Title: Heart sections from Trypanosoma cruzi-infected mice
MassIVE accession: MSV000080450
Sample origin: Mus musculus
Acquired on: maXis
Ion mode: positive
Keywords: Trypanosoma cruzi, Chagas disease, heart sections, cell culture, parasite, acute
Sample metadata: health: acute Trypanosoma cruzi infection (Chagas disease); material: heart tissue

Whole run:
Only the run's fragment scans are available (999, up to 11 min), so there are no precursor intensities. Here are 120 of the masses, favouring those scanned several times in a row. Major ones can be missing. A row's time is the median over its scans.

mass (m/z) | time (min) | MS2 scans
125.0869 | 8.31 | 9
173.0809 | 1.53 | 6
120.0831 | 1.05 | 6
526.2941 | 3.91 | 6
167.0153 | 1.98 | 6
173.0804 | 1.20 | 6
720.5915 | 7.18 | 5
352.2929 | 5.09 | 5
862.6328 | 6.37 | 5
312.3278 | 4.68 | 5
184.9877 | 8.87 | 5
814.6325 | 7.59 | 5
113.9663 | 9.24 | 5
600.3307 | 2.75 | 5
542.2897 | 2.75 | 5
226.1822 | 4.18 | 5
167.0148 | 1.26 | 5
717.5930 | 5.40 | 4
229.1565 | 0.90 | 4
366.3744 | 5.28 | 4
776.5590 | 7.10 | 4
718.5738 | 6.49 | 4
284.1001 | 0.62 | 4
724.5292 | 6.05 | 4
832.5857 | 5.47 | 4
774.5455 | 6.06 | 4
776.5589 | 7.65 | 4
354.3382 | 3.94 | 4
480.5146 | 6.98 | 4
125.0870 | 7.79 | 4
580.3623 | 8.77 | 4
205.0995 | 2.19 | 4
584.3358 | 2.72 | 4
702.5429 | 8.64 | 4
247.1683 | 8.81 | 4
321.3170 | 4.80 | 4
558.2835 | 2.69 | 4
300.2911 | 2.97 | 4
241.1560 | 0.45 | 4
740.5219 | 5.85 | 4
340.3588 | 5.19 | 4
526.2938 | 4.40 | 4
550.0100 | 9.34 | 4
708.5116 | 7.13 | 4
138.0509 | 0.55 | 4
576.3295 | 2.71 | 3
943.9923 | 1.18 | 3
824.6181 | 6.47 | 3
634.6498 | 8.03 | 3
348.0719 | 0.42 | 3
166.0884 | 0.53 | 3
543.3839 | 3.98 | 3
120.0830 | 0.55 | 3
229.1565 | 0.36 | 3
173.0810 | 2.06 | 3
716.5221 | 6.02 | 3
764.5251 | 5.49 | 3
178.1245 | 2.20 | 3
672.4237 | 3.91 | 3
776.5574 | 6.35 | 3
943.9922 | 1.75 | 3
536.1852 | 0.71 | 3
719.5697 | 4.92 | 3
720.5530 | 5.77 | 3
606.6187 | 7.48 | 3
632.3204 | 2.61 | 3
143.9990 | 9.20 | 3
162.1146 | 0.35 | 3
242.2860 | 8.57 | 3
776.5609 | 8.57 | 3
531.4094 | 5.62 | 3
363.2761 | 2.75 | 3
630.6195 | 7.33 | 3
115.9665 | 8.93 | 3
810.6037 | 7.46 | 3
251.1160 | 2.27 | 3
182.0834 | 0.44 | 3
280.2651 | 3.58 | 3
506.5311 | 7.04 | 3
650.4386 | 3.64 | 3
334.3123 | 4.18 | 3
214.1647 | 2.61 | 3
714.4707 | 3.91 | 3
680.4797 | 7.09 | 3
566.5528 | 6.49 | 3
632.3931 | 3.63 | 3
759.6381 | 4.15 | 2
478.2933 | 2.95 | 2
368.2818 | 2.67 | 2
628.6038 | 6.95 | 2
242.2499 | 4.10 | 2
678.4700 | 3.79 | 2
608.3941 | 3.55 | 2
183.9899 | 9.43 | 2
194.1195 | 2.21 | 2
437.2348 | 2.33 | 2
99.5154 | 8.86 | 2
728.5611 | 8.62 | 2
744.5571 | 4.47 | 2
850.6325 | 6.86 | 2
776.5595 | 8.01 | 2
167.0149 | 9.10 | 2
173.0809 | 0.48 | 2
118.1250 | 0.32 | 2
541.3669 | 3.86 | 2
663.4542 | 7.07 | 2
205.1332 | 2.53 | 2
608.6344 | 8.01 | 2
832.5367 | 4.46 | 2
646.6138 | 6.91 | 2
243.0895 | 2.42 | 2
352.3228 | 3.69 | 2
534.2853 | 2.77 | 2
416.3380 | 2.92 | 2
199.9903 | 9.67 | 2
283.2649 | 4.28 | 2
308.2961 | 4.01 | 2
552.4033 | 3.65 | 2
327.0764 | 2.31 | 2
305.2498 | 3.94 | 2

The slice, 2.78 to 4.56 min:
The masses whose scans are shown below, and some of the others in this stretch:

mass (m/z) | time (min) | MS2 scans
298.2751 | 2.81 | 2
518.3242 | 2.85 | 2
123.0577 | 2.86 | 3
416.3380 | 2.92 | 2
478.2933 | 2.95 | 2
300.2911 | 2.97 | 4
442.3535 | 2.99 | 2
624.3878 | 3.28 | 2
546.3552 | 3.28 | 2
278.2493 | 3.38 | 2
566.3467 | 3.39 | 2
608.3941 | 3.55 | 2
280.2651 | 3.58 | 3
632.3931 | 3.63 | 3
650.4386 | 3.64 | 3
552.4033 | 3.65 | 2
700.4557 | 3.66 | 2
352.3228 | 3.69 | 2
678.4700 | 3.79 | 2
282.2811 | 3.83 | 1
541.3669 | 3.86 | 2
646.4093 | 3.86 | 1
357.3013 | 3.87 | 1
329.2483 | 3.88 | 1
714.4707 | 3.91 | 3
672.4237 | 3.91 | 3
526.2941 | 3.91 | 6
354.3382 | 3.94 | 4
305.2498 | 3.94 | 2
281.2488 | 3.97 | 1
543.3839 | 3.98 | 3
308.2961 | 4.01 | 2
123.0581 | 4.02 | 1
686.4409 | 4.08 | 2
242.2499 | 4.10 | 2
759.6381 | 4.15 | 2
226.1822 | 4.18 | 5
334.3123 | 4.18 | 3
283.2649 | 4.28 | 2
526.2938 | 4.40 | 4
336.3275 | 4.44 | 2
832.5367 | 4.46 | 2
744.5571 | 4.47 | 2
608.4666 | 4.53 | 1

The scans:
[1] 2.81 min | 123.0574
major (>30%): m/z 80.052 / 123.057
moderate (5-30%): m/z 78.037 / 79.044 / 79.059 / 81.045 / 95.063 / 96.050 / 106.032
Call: Losses from the precursor: CO to 95.063. Ion formula probably C4H12O2P+. May be an in-source fragment.

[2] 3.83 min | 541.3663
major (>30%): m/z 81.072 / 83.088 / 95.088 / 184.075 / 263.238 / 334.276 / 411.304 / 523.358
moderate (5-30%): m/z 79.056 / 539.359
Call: Losses from the precursor: H2O to 523.358. No formula scored well. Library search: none.

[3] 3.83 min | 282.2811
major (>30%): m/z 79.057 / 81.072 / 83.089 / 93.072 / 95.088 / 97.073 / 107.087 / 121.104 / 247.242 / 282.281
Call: Losses from the precursor: H2O + NH3 to 247.242. Ion formula probably C18H36NO+. Some main peaks are unassigned, so the spectrum may be mixed.

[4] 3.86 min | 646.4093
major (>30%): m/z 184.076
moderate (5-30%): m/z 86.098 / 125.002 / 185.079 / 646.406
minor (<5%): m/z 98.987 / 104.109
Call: Ion formula probably C33H61NO9P+.

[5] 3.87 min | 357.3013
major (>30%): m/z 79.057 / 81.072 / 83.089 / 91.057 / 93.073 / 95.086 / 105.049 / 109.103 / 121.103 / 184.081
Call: Ion formula probably C21H41O4+. Some main peaks are unassigned, so the spectrum may be mixed.

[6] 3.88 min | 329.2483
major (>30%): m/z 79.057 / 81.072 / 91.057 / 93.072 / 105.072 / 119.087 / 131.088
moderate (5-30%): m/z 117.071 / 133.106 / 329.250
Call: Composition C22H33O2+; not identified further. Some main peaks are unassigned, so the spectrum may be mixed.

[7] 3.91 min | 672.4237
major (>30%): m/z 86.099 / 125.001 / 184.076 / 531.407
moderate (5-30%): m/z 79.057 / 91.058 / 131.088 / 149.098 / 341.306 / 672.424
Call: Losses from the precursor: C2H8NO4P to 531.407. Ion formula probably C35H63NO9P+. (p = 0.76) Likely class: Glycerophospholipids.

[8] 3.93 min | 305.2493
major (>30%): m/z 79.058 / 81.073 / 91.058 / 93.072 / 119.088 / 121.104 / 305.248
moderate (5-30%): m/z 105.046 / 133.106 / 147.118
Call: Composition C20H33O2+; not identified further. Some main peaks are unassigned, so the spectrum may be mixed.

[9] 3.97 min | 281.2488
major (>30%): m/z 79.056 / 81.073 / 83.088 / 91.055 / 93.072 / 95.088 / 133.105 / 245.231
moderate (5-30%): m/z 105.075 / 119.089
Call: Composition C18H33O2+; not identified further. Some main peaks are unassigned, so the spectrum may be mixed.

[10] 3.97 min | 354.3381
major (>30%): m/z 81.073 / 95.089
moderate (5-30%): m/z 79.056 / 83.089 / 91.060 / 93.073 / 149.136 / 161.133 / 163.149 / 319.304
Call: Composition C22H44NO2+; not identified further. Some main peaks are unassigned, so the spectrum may be mixed.

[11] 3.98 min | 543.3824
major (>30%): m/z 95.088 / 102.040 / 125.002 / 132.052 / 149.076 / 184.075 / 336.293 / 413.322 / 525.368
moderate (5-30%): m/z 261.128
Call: Losses from the precursor: H2O to 525.368. No formula scored well. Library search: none.

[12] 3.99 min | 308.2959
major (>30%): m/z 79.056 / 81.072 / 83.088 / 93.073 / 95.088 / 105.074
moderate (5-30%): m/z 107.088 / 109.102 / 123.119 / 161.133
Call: Ion formula probably C20H38NO+. Some main peaks are unassigned, so the spectrum may be mixed.

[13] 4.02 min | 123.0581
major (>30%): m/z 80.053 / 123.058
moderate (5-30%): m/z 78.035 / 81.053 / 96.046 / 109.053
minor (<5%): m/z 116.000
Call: Losses from the precursor: HNCO to 80.053. Small ions: 96.046 C5H6NO+. No formula scored well. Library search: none.

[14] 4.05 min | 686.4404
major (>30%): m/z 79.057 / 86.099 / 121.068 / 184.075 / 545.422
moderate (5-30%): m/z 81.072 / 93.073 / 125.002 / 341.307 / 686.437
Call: Losses from the precursor: C2H8NO4P to 545.422. Ion formula probably C36H65NO9P+. (p = 0.79) Likely class: Glycerophospholipids. This scan alone may not settle the call.

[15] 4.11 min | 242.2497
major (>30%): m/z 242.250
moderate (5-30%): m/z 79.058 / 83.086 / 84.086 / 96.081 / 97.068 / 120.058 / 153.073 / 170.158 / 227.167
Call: Ion formula probably C15H32NO+. This scan alone may not settle the call.

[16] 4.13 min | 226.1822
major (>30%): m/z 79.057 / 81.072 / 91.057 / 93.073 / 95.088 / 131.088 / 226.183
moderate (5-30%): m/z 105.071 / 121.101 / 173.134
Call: Composition C13H24NO2+; not identified further. This scan alone may not settle the call. Some main peaks are unassigned, so the spectrum may be mixed.

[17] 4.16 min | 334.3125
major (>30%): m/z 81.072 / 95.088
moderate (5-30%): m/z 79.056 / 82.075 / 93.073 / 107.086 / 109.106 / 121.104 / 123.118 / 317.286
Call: Losses from the precursor: NH3 to 317.286. Ion formula probably C22H40NO+. Some main peaks are unassigned, so the spectrum may be mixed.

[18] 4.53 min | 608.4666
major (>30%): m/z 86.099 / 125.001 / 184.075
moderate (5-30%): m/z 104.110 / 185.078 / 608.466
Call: Lipid LPC 24:0 (C32H66NO7P, [M+H]+), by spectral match. Belongs to lysophosphatidylcholine.

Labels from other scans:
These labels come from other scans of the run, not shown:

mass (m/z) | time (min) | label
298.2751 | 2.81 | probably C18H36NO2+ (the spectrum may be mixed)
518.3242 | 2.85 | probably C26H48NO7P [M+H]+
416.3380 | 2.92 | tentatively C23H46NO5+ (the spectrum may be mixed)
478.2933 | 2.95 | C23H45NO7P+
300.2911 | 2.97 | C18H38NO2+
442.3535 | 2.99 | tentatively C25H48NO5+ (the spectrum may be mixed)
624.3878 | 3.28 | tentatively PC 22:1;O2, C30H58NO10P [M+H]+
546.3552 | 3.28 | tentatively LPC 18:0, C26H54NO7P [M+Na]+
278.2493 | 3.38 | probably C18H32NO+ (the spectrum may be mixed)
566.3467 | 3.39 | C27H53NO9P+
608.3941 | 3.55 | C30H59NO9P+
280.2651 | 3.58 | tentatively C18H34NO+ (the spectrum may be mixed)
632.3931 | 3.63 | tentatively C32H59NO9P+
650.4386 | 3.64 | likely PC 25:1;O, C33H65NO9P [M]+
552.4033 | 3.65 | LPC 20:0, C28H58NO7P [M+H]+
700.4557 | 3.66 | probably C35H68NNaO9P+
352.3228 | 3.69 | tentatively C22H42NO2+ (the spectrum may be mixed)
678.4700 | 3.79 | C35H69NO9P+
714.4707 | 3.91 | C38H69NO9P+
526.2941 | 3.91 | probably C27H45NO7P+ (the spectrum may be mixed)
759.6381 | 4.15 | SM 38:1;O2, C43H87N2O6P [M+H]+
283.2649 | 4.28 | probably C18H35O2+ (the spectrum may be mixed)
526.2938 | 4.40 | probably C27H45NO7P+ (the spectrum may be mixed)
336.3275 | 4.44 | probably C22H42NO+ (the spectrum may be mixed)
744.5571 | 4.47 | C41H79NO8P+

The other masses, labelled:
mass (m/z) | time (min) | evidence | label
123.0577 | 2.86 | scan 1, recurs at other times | tentatively C4H12O2P+ (perhaps background, or a peak's tail)
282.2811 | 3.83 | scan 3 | tentatively C18H36NO+ (the spectrum may be mixed)
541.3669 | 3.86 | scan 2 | no label
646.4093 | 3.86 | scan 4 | tentatively C33H61NO9P+
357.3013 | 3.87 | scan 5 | tentatively C21H41O4+ (the spectrum may be mixed)
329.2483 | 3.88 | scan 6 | probably C22H33O2+ (the spectrum may be mixed)
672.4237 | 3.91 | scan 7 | tentatively C35H63NO9P+
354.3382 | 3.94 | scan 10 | probably C22H44NO2+ (the spectrum may be mixed)
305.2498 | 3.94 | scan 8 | probably C20H33O2+ (the spectrum may be mixed)
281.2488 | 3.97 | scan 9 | probably C18H33O2+ (the spectrum may be mixed)
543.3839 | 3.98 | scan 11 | no label
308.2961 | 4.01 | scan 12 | tentatively C20H38NO+ (the spectrum may be mixed)
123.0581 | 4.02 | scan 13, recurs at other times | no label (perhaps background, or a peak's tail)
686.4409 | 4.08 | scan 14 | tentatively C36H65NO9P+
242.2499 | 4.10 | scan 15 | tentatively C15H32NO+
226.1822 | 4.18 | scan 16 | probably C13H24NO2+ (the spectrum may be mixed)
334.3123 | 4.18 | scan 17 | tentatively C22H40NO+ (the spectrum may be mixed)
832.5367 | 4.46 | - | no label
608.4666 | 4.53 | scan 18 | putatively LPC 24:0, C32H66NO7P [M+H]+